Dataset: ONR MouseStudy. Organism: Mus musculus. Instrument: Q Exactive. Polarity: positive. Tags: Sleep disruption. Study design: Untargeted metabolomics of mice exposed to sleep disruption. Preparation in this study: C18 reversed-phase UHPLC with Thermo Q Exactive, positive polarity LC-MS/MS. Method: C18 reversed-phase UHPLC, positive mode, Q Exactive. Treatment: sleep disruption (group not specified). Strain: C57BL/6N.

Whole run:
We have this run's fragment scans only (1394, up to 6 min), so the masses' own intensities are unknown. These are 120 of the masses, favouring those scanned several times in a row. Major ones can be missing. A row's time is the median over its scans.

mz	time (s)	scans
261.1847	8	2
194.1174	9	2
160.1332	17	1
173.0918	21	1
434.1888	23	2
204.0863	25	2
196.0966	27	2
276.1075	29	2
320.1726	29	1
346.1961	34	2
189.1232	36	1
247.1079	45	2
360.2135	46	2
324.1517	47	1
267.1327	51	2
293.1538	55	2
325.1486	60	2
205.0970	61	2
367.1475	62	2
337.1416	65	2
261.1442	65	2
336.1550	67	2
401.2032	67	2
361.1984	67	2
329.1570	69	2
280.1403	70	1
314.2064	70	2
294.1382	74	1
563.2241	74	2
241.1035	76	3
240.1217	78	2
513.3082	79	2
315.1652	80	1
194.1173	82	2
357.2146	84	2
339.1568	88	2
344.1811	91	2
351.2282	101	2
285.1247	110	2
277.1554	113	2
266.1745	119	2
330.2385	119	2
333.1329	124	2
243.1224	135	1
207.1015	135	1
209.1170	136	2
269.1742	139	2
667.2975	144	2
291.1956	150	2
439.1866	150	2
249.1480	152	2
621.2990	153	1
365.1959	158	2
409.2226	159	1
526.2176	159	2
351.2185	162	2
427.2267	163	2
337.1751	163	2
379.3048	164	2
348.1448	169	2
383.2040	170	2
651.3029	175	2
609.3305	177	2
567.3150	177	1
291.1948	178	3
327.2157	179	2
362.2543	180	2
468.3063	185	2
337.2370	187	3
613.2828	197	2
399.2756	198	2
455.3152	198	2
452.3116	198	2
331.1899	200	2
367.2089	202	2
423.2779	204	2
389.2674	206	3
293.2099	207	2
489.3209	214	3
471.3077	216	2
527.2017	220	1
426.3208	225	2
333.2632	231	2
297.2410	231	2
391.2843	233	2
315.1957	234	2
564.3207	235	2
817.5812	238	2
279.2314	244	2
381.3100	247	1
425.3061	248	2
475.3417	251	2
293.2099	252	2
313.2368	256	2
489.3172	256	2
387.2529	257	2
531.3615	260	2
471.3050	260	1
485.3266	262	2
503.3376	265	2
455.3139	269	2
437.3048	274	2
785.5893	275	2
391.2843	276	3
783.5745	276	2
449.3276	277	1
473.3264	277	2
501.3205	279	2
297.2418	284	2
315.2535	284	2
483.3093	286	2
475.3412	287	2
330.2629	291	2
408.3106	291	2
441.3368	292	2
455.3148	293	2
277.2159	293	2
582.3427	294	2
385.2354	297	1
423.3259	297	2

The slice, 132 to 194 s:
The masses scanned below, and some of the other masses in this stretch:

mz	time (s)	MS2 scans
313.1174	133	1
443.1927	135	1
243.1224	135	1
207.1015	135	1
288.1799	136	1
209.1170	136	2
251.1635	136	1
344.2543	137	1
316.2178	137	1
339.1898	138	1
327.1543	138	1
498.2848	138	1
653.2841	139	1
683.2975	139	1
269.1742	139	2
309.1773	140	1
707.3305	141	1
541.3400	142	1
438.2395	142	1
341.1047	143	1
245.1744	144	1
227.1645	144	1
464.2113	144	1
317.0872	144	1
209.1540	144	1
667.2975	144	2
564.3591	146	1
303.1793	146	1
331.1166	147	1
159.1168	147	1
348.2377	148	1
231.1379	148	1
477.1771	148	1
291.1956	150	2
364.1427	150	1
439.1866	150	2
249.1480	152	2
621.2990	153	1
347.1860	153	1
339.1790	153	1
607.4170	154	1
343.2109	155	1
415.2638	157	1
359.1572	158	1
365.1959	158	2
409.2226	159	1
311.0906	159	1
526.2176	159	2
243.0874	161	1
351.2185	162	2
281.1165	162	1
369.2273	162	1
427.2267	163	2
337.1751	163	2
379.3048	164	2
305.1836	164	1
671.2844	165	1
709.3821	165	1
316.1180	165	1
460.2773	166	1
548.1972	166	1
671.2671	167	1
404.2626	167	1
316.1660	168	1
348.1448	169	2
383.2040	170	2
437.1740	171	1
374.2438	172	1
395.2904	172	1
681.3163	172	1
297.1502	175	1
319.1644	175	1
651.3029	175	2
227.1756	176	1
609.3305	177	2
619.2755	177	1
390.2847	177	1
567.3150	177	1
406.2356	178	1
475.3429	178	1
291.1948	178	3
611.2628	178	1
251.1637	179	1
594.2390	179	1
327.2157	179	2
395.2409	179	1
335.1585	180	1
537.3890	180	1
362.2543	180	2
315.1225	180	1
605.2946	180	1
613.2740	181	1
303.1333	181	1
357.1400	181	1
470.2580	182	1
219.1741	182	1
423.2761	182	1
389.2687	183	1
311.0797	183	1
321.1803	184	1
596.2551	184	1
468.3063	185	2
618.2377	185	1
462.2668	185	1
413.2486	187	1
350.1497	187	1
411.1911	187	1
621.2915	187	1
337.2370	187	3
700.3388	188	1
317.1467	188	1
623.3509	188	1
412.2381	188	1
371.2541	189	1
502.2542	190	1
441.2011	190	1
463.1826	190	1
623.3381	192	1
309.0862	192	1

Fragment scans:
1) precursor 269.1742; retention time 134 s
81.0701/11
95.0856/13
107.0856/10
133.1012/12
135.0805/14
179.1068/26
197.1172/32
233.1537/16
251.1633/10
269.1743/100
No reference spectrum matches. No formula scored well. Precursor loses H2O to 251.1633, 2 H2O to 233.1537. By mass alone: 135.0805 C9H11O+, 107.0856 C8H11+, 95.0856 C7H11+, 81.0701 C6H9+.

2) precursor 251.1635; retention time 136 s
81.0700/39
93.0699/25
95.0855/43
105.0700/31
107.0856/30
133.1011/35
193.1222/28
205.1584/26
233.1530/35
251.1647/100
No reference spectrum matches. No formula scored well. Precursor loses H2O to 233.1530, CH2O2 to 205.1584. By mass alone: 107.0856 C8H11+, 105.0700 C8H9+, 95.0855 C7H11+, 93.0699 C7H9+, 81.0700 C6H9+.

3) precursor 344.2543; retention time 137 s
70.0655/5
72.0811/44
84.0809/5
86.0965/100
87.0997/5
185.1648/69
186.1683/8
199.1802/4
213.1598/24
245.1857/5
C17H34N3O4+; most likely C17H33N3O4 as [M+H]+. No structure assigned. Likely class: Polypeptides.
Peak formulas, by exact mass: 70.0655 = C4H8N+; 72.0811 = C4H10N+; 84.0809 = C5H10N+; 86.0965 = C5H12N+; 185.1648 = C10H21N2O+ loss of C7H13NO3; 213.1598 = C11H21N2O2+ loss of C6H13NO2; 245.1857 = C12H25N2O3+ loss of C5H9NO
Structure candidates for C17H33N3O4 [M+H]+, most likely first: 0.06 Val-Ile-Ile, CCC(C)C(NC(=O)C(NC(=O)C(N)C(C)C)C(C)CC)C(=O)O; 0.04 Val-Ile-Leu, CCC(C)C(NC(=O)C(N)C(C)C)C(=O)NC(CC(C)C)C(=O)O; 0.03 Val-Leu-Ile, CCC(C)C(NC(=O)C(CC(C)C)NC(=O)C(N)C(C)C)C(=O)O; 0.87 not listed

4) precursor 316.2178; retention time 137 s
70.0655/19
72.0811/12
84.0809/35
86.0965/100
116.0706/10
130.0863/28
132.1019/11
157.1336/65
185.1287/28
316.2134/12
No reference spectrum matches. No formula scored well. By mass alone: 157.1336 C8H17N2O+, 116.0706 C5H10NO2+, 86.0965 C5H12N+, 84.0809 C5H10N+, 72.0811 C4H10N+, 70.0655 C4H8N+.

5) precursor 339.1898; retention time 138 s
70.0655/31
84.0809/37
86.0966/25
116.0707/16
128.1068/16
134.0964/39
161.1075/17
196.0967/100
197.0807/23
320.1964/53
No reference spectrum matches. No formula scored well. By mass alone: 161.1075 C10H13N2+, 134.0964 C9H12N+, 116.0707 C5H10NO2+, 86.0966 C5H12N+, 84.0809 C5H10N+, 70.0655 C4H8N+.

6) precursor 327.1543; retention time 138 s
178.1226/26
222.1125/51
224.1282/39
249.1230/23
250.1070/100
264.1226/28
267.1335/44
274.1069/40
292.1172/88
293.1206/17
Ion formula probably C15H23N2O6+.
Peak formulas, by exact mass: 178.1226 = C11H16NO+ loss of C4H7NO5; 222.1125 = C12H16NO3+ loss of C3H7NO3; 224.1282 = C12H18NO3+ loss of C3H5NO3; 249.1230 = C13H17N2O3+ loss of C2H6O3; 250.1070 = C13H16NO4+ loss of C2H7NO2; 264.1226 = C14H18NO4+ loss of CH5NO2; 267.1335 = C13H19N2O4+ loss of C2H4O2; 274.1069 = C15H16NO4+ loss of 2 H2O + NH3; 292.1172 = C15H18NO5+ loss of H2O + NH3

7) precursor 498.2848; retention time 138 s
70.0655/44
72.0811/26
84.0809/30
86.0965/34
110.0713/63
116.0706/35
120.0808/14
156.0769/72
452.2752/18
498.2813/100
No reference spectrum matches. No formula scored well. By mass alone: 120.0808 C8H10N+, 116.0706 C5H10NO2+, 110.0713 C5H8N3+, 86.0965 C5H12N+, 84.0809 C5H10N+, 72.0811 C4H10N+, 70.0655 C4H8N+.

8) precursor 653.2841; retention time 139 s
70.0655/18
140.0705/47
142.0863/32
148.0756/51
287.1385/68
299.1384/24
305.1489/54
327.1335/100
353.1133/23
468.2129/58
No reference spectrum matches. Ranked ion formulas (unconfirmed): C36H40F3N2O6+ 0.34. By mass alone: 142.0863 C7H12NO2+, 70.0655 C4H8N+.

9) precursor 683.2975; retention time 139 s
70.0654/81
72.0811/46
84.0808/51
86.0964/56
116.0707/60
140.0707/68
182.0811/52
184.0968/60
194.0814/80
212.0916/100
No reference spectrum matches. Ranked ion formulas (unconfirmed): C27H47N4O16+ 0.31. By mass alone: 140.0707 C7H10NO2+, 116.0707 C5H10NO2+, 86.0964 C5H12N+, 84.0808 C5H10N+, 72.0811 C4H10N+, 70.0654 C4H8N+.

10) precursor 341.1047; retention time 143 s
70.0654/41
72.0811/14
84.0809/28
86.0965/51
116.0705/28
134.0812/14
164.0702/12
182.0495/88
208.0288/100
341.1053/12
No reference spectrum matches. No formula scored well. By mass alone: 134.0812 C5H12NO3+, 116.0705 C5H10NO2+, 86.0965 C5H12N+, 84.0809 C5H10N+, 72.0811 C4H10N+, 70.0654 C4H8N+.

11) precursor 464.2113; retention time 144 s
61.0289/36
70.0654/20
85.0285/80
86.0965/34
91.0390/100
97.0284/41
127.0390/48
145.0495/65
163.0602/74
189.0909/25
Composition C20H34NO11+; not identified further. Likely class: Organooxygen compounds.
Peak formulas, by exact mass: 61.0289 = C2H5O2+; 85.0285 = C4H5O2+; 91.0390 = C3H7O3+; 97.0284 = C5H5O2+; 127.0390 = C6H7O3+; 145.0495 = C6H9O4+; 163.0602 = C6H11O5+; 189.0909 = C12H13O2+

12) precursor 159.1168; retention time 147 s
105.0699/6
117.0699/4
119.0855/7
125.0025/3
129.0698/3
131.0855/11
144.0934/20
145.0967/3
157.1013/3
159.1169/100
Composition C12H15+; not identified further.
Peak formulas, by exact mass: 105.0699 = C8H9+ loss of C4H6; 117.0699 = C9H9+ loss of C3H6; 119.0855 = C9H11+ loss of C3H4; 129.0698 = C10H9+ loss of C2H6; 131.0855 = C10H11+ loss of C2H4; 144.0934 = C11H12+•; 159.1169 = C12H15+ precursor

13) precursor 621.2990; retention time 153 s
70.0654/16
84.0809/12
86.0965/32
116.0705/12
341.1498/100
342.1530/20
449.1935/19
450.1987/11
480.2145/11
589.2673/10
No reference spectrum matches. No formula scored well. By mass alone: 116.0705 C5H10NO2+, 86.0965 C5H12N+, 84.0809 C5H10N+, 70.0654 C4H8N+.

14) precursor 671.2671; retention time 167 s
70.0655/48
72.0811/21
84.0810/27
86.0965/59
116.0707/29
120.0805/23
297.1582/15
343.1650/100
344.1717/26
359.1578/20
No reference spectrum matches. No formula scored well. By mass alone: 120.0805 C8H10N+, 116.0707 C5H10NO2+, 86.0965 C5H12N+, 84.0810 C5H10N+, 72.0811 C4H10N+, 70.0655 C4H8N+.

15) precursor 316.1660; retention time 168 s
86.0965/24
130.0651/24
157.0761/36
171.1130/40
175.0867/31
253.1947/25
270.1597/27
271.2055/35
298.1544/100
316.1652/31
Level 3: C17H21N3O3 | [M+H]+ | CC(C)CC1NC(=O)C2CC3(O)c4ccccc4NC3N2C1=O or isomer. Class: Organoheterocyclic compounds > Indoles and derivatives.
Peak formulas, by exact mass: 86.0965 = C5H12N+; 130.0651 = C9H8N+ loss of C8H14N2O3; 157.0761 = C10H9N2+ loss of C7H13NO3; 171.1130 = C8H15N2O2+ loss of C9H7NO; 175.0867 = C10H11N2O+ loss of C7H11NO2; 270.1597 = C16H20N3O+ loss of CH2O2; 298.1544 = C17H20N3O2+ loss of H2O; 316.1652 = C17H22N3O3+ precursor

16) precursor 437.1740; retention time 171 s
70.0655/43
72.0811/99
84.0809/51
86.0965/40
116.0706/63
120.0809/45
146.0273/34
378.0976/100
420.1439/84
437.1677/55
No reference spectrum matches. No formula scored well. By mass alone: 120.0809 C8H10N+, 116.0706 C5H10NO2+, 86.0965 C5H12N+, 84.0809 C5H10N+, 72.0811 C4H10N+, 70.0655 C4H8N+.

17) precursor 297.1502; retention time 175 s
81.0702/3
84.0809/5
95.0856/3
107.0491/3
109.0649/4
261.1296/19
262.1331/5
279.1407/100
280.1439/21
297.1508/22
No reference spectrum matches. No formula scored well. Precursor loses H2O to 279.1407, 2 H2O to 261.1296. By mass alone: 84.0809 C5H10N+.

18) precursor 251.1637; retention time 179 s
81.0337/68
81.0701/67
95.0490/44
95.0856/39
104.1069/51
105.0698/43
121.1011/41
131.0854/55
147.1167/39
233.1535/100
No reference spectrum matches. No formula scored well. Precursor loses H2O to 233.1535. By mass alone: 147.1167 C11H15+, 131.0854 C10H11+, 105.0698 C8H9+, 104.1069 C5H14NO+, 95.0856 C7H11+, 81.0701 C6H9+, 81.0337 C5H5O+.

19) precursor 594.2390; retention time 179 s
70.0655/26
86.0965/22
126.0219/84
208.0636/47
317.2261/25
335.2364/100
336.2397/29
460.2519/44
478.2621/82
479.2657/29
C26H44NO10S2+; most likely C26H43NO10S2 as [M+H]+. No structure assigned. Likely class: Steroids and steroid derivatives.
Peak formulas, by exact mass: 70.0655 = C4H8N+; 86.0965 = C5H12N+; 126.0219 = C2H8NO3S+; 208.0636 = C7H14NO4S+; 317.2261 = C24H29+; 335.2364 = C24H31O+; 460.2519 = C22H38NO9+ loss of C4H6OS2; 478.2621 = C22H40NO10+ loss of C4H4S2

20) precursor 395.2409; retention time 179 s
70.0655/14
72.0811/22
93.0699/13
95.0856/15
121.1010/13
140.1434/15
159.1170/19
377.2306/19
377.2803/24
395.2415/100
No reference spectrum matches. No formula scored well. Precursor loses H2O to 377.2306. By mass alone: 159.1170 C12H15+, 140.1434 C9H18N+, 95.0856 C7H11+, 93.0699 C7H9+, 72.0811 C4H10N+, 70.0655 C4H8N+.

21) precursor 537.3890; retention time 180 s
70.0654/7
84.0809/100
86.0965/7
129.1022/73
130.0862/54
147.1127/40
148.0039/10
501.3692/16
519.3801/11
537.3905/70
C30H53N2O6+; most likely C30H52N2O6 as [M+H]+. No structure assigned. Likely class: Steroids and steroid derivatives.
Peak formulas, by exact mass: 70.0654 = C4H8N+; 84.0809 = C5H10N+; 86.0965 = C5H12N+; 129.1022 = C6H13N2O+; 130.0862 = C6H12NO2+; 147.1127 = C6H15N2O2+; 501.3692 = C30H49N2O4+ loss of 2 H2O; 519.3801 = C30H51N2O5+ loss of H2O; 537.3905 = C30H53N2O6+ precursor
Structure candidates for C30H52N2O6 [M+H]+, most likely first: 0.07 Lys-bMCA, CC(CCC(=O)NC(CCCCN)C(=O)O)C1CCC2C3C(O)C(O)C4CC(O)CCC4(C)C3CCC12C (in silico); 0.05 Lys-CA, CC(CCC(=O)NC(CCCCN)C(=O)O)C1CCC2C3C(O)CC4CC(O)CCC4(C)C3CC(O)C12C; 0.88 not listed

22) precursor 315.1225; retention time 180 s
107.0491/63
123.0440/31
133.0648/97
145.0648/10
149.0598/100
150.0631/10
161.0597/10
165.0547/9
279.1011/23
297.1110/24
C18H19O5+; most likely C18H18O5 as [M+H]+. No structure assigned. Likely class: Furanoid lignans.
Peak formulas, by exact mass: 107.0491 = C7H7O+; 123.0440 = C7H7O2+ loss of C11H12O3; 133.0648 = C9H9O+ loss of C9H10O4; 145.0648 = C10H9O+ loss of C8H10O4; 149.0598 = C9H9O2+ loss of C9H10O3; 161.0597 = C10H9O2+ loss of C8H10O3; 165.0547 = C9H9O3+ loss of C9H10O2; 279.1011 = C18H15O3+ loss of 2 H2O; 297.1110 = C18H17O4+ loss of H2O
Structure candidates for C18H18O5 [M+H]+, most likely first: 0.23 4-Hydroxyenterolactone, O=C1OCC(Cc2cccc(O)c2)C1Cc1ccc(O)c(O)c1; 0.20 4'-Hydroxyenterolactone, O=C1OCC(Cc2ccc(O)c(O)c2)C1Cc1cccc(O)c1; 0.06 5-Hydroxyenterolactone, O=C1OCC(Cc2cccc(O)c2)C1Cc1cc(O)cc(O)c1; 0.05 2'-Hydroxyenterolactone, O=C1OCC(Cc2cccc(O)c2O)C1Cc1cccc(O)c1; 0.46 not listed

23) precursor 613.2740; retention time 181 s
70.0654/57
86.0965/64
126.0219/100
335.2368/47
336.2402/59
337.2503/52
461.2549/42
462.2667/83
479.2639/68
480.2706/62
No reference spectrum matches. No formula scored well. By mass alone: 86.0965 C5H12N+, 70.0654 C4H8N+.

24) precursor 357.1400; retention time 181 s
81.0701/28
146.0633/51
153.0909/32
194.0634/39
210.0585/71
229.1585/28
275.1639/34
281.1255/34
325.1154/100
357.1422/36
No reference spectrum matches. No formula scored well. Precursor loses CH4O to 325.1154. By mass alone: 81.0701 C6H9+.

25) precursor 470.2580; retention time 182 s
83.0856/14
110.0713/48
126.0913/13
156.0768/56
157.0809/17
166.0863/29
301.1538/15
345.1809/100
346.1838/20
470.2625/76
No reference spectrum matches. No formula scored well. By mass alone: 110.0713 C5H8N3+, 83.0856 C6H11+.

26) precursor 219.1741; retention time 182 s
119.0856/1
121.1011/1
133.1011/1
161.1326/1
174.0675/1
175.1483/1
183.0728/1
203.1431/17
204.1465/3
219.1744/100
Ion formula probably C15H23O+.
Peak formulas, by exact mass: 119.0856 = C9H11+ loss of C6H12O; 161.1326 = C12H17+ loss of C3H6O; 203.1431 = C14H19O+ loss of CH4; 219.1744 = C15H23O+ precursor
Structure candidates for C15H22O [M+H]+, most likely first: 0.38 3,5-Di-tert-butylbenzaldehyde, CC(C)(C)c1cc(C=O)cc(C(C)(C)C)c1; 0.62 not listed

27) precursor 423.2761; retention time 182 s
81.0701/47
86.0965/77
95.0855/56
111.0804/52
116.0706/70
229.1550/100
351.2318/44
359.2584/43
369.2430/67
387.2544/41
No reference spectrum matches. Ranked ion formulas (unconfirmed): C23H40N2O3P+ 0.23. Precursor loses 2 H2O to 387.2544. By mass alone: 116.0706 C5H10NO2+, 95.0855 C7H11+, 86.0965 C5H12N+, 81.0701 C6H9+.

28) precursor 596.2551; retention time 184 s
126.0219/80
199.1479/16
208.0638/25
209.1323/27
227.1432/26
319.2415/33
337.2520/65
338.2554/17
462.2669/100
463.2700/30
[M+H]+ of C26H45NO10S2; a weak lead is 3-Sulfocholyltaurine, CC(CCC(=O)NCCS(=O)(=O)O)C1CCC2C3C(O)CC4CC(OS(=O)(=O)O)CCC4(C)C3CC(O)C12C or something close to it. Likely class: Steroids and steroid derivatives.
Peak formulas, by exact mass: 126.0219 = C2H8NO3S+; 199.1479 = C15H19+; 208.0638 = C7H14NO4S+; 209.1323 = C16H17+; 227.1432 = C16H19O+; 319.2415 = C24H31+; 337.2520 = C24H33O+
Structure candidates for C26H45NO10S2 [M+H]+, most likely first: 0.40 3-Sulfocholyltaurine, CC(CCC(=O)NCCS(=O)(=O)O)C1CCC2C3C(O)CC4CC(OS(=O)(=O)O)CCC4(C)C3CC(O)C12C; 0.13 CC(CCC(=O)NCCS(=O)(=O)O)C1CCC2C3C(OS(=O)(=O)O)CC4CC(O)CCC4(C)C3CC(O)C12C; 0.06 CC(CCC(=O)NCCS(=O)(=O)O)C1CCC2C3C(OS(=O)(=O)O)C(O)C4CC(O)CCC4(C)C3CCC12C; 0.41 not listed

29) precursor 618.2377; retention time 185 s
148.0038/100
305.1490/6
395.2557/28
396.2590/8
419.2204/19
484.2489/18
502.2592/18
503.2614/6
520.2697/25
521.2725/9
Appears at about the same time as scan 28, and together they fit one molecule, C26H45NO10S2, as [M+H]+ there and [M+Na]+ here. [M+Na]+ of C26H45NO10S2; a weak lead is 3-Sulfocholyltaurine, CC(CCC(=O)NCCS(=O)(=O)O)C1CCC2C3C(O)CC4CC(OS(=O)(=O)O)CCC4(C)C3CC(O)C12C or something close to it. Likely class: Steroids and steroid derivatives.
Peak formulas, by exact mass: 520.2697 = C26H43NNaO6S+ loss of H2O4S
Structure candidates for C26H45NO10S2 [M+Na]+, most likely first: 0.14 3-Sulfocholyltaurine, CC(CCC(=O)NCCS(=O)(=O)O)C1CCC2C3C(O)CC4CC(OS(=O)(=O)O)CCC4(C)C3CC(O)C12C; 0.09 CC(CCC(=O)NCCS(=O)(=O)O)C1CCC2C3C(OS(=O)(=O)O)CC4CC(O)CCC4(C)C3CC(O)C12C; 0.07 CC(CCC(=O)NCCS(=O)(=O)O)C1CCC2C3C(OS(=O)(=O)O)C(O)C4CC(O)CCC4(C)C3CCC12C; 0.70 not listed

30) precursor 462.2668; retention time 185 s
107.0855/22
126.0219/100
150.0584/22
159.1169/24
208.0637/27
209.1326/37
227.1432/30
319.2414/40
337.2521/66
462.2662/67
Ion formula probably C26H40NO4S+.
Peak formulas, by exact mass: 107.0855 = C8H11+; 126.0219 = C2H8NO3S+; 150.0584 = C5H12NO2S+; 159.1169 = C12H15+; 208.0637 = C7H14NO4S+; 209.1326 = C16H17+; 227.1432 = C16H19O+; 319.2414 = C24H31+; 337.2521 = C24H33O+ loss of C2H7NO3S; 462.2662 = C26H40NO4S+ precursor

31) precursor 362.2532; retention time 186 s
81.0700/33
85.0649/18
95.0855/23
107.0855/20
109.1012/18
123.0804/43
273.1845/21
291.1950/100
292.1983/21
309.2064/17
C18H36NO6+; most likely C18H32O6 as [M+NH4]+. No structure assigned.
Peak formulas, by exact mass: 81.0700 = C6H9+; 85.0649 = C5H9O+; 95.0855 = C7H11+; 107.0855 = C8H11+; 109.1012 = C8H13+; 123.0804 = C8H11O+; 273.1845 = C18H25O2+; 291.1950 = C18H27O3+; 309.2064 = C18H29O4+ loss of 2 H2O + NH3
Structure candidates for C18H32O6 [M+NH4]+, most likely first: 0.12 delta14-10-PhytoF, CCC(O)C=CC1OC(C(O)CCCCCCCC(=O)O)CC1O; 0.06 delta14-9-PhytoF, CCC(O)C=CC(O)C1CC(O)C(CCCCCCCC(=O)O)O1; 0.06 FA 18:2+4O, CCC(O)C1CC(O)C(C=CC(O)CCCCCCCC(=O)O)O1; 0.05 delta10-13-PhytoF, CCC1OC(C(O)C=CC(O)CCCCCCCC(=O)O)CC1O; 0.71 not listed

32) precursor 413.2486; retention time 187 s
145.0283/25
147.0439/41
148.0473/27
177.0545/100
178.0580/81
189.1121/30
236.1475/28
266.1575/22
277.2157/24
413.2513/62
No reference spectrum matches. No formula scored well.

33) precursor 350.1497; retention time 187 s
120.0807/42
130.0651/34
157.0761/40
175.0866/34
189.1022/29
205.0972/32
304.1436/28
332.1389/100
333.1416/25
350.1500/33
[M+H]+ of C20H19N3O3; a weak lead is O=C1NC(Cc2ccccc2)C(=O)N2C1CC1(O)c3ccccc3NC21 or something close to it.
Peak formulas, by exact mass: 120.0807 = C8H10N+; 130.0651 = C9H8N+; 157.0761 = C10H9N2+ loss of C10H11NO3; 175.0866 = C10H11N2O+ loss of C10H9NO2; 189.1022 = C11H13N2O+ loss of C9H7NO2; 205.0972 = C11H13N2O2+ loss of C9H7NO; 304.1436 = C19H18N3O+ loss of CH2O2; 332.1389 = C20H18N3O2+ loss of H2O; 350.1500 = C20H20N3O3+ precursor

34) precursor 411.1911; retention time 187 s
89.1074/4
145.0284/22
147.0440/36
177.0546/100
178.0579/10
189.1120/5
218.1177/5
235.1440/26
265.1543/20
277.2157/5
Likely COc1cc(C=CC(=O)NCCCCNC(=O)C=Cc2ccc(O)cc2)ccc1O (C23H26N2O5, [M+H]+). Likely class: Cinnamic acids and derivatives.
Peak formulas, by exact mass: 89.1074 = C4H13N2+; 145.0284 = C9H5O2+; 147.0440 = C9H7O2+ coumaroyl acylium; 177.0546 = C10H9O3+ feruloyl acylium; 189.1120 = C9H17O4+; 218.1177 = C13H16NO2+ (piece *CCCCNC(=O)C=Cc1ccc(O)cc1); 235.1440 = C13H19N2O2+ (piece *NCCCCNC(=O)C=Cc1ccc(O)cc1); 265.1543 = C14H21N2O3+ loss of C9H6O2
Structure candidates for C23H26N2O5 [M+H]+, most likely first: 0.72 COc1cc(C=CC(=O)NCCCCNC(=O)C=Cc2ccc(O)cc2)ccc1O; 0.04 Coumaroyl feruloylputrescine, COc1cc(C=CC(=O)N(CCCCN)C(=O)C=Cc2ccc(O)cc2)ccc1O; 0.24 not listed

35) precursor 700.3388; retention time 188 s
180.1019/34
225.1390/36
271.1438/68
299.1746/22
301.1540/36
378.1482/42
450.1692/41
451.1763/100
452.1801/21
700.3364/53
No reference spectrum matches. No formula scored well.

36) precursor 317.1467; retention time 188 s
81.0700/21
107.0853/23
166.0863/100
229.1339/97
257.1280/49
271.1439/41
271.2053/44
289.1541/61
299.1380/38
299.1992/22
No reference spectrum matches. No formula scored well. By mass alone: 107.0853 C8H11+, 81.0700 C6H9+.

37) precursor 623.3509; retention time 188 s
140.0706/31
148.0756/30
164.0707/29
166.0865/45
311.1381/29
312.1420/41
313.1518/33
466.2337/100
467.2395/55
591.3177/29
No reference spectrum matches. No formula scored well.

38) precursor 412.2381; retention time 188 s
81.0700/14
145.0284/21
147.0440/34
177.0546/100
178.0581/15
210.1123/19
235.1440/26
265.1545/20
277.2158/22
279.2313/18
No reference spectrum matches. No formula scored well. By mass alone: 81.0700 C6H9+.

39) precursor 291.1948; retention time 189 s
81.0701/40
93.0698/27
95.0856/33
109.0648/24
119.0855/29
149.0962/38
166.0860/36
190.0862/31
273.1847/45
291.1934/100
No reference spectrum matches. No formula scored well. Precursor loses H2O to 273.1847. By mass alone: 149.0962 C10H13O+, 119.0855 C9H11+, 109.0648 C7H9O+, 95.0856 C7H11+, 93.0698 C7H9+, 81.0701 C6H9+.

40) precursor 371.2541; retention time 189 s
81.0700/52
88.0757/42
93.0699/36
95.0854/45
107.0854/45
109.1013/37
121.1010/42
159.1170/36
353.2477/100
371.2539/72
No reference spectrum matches. No formula scored well. By mass alone: 159.1170 C12H15+, 109.1013 C8H13+, 107.0854 C8H11+, 95.0854 C7H11+, 93.0699 C7H9+, 88.0757 C4H10NO+, 81.0700 C6H9+.

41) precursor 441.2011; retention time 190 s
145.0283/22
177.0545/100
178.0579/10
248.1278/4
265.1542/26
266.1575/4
C24H28N2O6, seen as [M+H]+. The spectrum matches Diferuloyl putrescine, COc1cc(C=CC(=O)NCCCCNC(=O)C=Cc2ccc(O)c(OC)c2)ccc1O (MSI level 2). (Benzenoids / Phenols).
Peak formulas, by exact mass: 145.0283 = C9H5O2+; 177.0545 = C10H9O3+ feruloyl acylium; 248.1278 = C14H18NO3+ (piece *CCCCNC(=O)C=Cc1ccc(O)c(OC)c1); 265.1542 = C14H21N2O3+ (piece *NCCCCNC(=O)C=Cc1ccc(O)c(OC)c1)

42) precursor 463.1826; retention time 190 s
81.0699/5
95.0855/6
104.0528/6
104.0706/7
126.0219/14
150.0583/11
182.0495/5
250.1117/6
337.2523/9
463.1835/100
Appears at about the same time as scan 41, and together they fit one molecule, C24H28N2O6, as [M+H]+ there and [M+Na]+ here. [M+Na]+ of C24H28N2O6; best candidate, uncertain: Diferuloyl putrescine, COc1cc(C=CC(=O)NCCCCNC(=O)C=Cc2ccc(O)c(OC)c2)ccc1O. This scan alone may not settle the call.
Peak formulas, by exact mass: 81.0699 = C6H9+; 95.0855 = C7H11+; 104.0706 = C4H10NO2+; 463.1835 = C24H28N2NaO6+ precursor
Structure candidates for C24H28N2O6 [M+Na]+, most likely first: 0.61 Diferuloyl putrescine, COc1cc(C=CC(=O)NCCCCNC(=O)C=Cc2ccc(O)c(OC)c2)ccc1O; 0.04 COc1ccc(C=CC(=O)NCCCCNC(=O)C=Cc2ccc(OC)c(O)c2)cc1O; 0.35 not listed

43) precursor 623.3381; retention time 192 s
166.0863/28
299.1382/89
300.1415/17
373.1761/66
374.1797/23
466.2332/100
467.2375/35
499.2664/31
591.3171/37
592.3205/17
Ion formula probably C34H45N4O7+. What was isolated is the M+2 isotope of that ion.

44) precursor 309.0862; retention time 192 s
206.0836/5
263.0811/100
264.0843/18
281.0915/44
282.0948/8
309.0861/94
Likely Flazin, O=C(O)c1cc2c([nH]c3ccccc32)c(-c2ccc(CO)o2)n1 (C17H12N2O4, [M+H]+).
Peak formulas, by exact mass: 263.0811 = C16H11N2O2+ loss of CH2O2; 281.0915 = C16H13N2O3+ loss of CO; 309.0861 = C17H13N2O4+ precursor
Structure candidates for C17H12N2O4 [M+H]+, most likely first: 0.75 Flazin, O=C(O)c1cc2c([nH]c3ccccc32)c(-c2ccc(CO)o2)n1; 0.25 not listed

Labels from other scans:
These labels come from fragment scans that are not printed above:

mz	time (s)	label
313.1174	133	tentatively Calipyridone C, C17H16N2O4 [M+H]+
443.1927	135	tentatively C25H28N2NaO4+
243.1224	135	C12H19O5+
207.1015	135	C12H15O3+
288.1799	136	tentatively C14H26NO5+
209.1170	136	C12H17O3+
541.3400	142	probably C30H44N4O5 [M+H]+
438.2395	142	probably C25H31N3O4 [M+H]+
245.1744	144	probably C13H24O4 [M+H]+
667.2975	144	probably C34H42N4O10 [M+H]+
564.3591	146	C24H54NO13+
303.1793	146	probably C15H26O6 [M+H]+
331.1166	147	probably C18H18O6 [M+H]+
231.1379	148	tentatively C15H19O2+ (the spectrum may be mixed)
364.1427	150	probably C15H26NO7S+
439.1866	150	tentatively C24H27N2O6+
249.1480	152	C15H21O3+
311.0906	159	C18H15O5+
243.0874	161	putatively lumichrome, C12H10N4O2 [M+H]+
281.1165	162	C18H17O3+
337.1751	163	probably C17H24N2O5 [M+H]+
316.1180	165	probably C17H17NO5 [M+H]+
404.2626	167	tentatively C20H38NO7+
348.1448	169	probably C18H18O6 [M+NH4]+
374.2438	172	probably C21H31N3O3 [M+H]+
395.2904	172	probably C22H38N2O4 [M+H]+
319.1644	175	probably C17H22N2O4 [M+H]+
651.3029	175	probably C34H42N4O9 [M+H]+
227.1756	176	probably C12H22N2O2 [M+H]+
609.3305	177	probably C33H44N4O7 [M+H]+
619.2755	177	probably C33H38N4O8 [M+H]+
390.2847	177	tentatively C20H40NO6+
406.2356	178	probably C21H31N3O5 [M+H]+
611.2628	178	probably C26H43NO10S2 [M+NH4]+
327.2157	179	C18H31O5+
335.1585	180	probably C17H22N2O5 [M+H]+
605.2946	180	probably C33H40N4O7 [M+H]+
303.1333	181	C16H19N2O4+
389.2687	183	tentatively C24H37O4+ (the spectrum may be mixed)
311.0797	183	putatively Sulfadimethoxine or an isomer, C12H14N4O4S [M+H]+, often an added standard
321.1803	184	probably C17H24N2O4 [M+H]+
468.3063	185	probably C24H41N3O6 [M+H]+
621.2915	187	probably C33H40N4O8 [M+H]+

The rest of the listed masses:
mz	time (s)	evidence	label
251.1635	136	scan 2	no label
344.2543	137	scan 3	probably C17H33N3O4 [M+H]+
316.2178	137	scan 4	no label
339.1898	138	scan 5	no label
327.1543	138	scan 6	tentatively C15H23N2O6+
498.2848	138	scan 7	no label
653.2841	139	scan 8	no label
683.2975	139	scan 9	no label
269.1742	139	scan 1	no label
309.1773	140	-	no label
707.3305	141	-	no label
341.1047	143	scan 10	no label
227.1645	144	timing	probably [M+H-H2O]+ of the molecule that gives 245.1744 (C13H24O4)
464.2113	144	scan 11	C20H34NO11+
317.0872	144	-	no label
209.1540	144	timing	probably [M+H-2H2O]+ of the molecule that gives 245.1744 (C13H24O4)
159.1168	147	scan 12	C12H15+
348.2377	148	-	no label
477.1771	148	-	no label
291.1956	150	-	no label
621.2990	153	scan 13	no label
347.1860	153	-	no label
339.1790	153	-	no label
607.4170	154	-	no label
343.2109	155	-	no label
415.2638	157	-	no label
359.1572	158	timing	probably [M+Na]+ of the molecule that gives 337.1751 (C17H24N2O5)
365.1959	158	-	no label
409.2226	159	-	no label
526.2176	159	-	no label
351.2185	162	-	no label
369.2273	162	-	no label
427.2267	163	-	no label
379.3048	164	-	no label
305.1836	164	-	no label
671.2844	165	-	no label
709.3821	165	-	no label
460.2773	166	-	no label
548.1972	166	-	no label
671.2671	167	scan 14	no label
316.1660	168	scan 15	tentatively CC(C)CC1NC(=O)C2CC3(O)c4ccccc4NC3N2C1=O or an isomer, C17H21N3O3 [M+H]+
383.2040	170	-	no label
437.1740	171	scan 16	no label
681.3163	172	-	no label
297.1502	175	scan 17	no label
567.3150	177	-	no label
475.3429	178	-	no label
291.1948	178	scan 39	no label
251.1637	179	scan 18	no label
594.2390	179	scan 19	probably C26H43NO10S2 [M+H]+
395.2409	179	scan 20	no label
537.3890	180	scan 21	probably C30H52N2O6 [M+H]+
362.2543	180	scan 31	probably C18H32O6 [M+NH4]+
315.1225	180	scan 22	probably C18H18O5 [M+H]+
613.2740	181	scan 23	no label
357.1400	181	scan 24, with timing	probably [M+Na]+ of the molecule that gives 335.1585 (C17H22N2O5)
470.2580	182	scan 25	no label
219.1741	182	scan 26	tentatively C15H23O+
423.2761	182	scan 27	no label
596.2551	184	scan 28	tentatively 3-Sulfocholyltaurine or an isomer, C26H45NO10S2 [M+H]+
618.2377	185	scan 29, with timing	probably [M+Na]+ of the molecule that gives 596.2551 (tentatively 3-Sulfocholyltaurine or an isomer)
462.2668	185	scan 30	tentatively C26H40NO4S+
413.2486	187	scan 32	no label
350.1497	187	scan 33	tentatively O=C1NC(Cc2ccccc2)C(=O)N2C1CC1(O)c3ccccc3NC21 or an isomer, C20H19N3O3 [M+H]+
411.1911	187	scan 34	likely COc1cc(C=CC(=O)NCCCCNC(=O)C=Cc2ccc(O)cc2)ccc1O, C23H26N2O5 [M+H]+
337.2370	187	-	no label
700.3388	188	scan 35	no label
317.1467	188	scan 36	no label
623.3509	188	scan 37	no label
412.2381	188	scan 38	no label
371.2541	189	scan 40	no label
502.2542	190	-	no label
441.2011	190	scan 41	putatively Diferuloyl putrescine, C24H28N2O6 [M+H]+
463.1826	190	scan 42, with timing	probably [M+Na]+ of the molecule that gives 441.2011 (putatively Diferuloyl putrescine)
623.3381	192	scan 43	perhaps an isotope peak of C34H45N4O7+
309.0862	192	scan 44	likely Flazin, C17H12N2O4 [M+H]+

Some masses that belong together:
- At 144 s, 3 masses probably come from one molecule, C13H24O4: 245.1744 [M+H]+, 227.1645 [M+H-H2O]+ and 209.1540 [M+H-2H2O]+.
- At 163 s, 2 masses probably come from one molecule, C17H24N2O5: 337.1751 [M+H]+ and 359.1572 [M+Na]+.
- At 180 s, 2 masses probably come from one molecule, C17H22N2O5: 335.1585 [M+H]+ and 357.1400 [M+Na]+.
- At 184 s, 2 masses probably come from one molecule, tentatively 3-Sulfocholyltaurine or an isomer (C26H45NO10S2): 596.2551 [M+H]+ and 618.2377 [M+Na]+.
- At 190 s, 2 masses probably come from one molecule, putatively Diferuloyl putrescine (C24H28N2O6): 441.2011 [M+H]+ and 463.1826 [M+Na]+.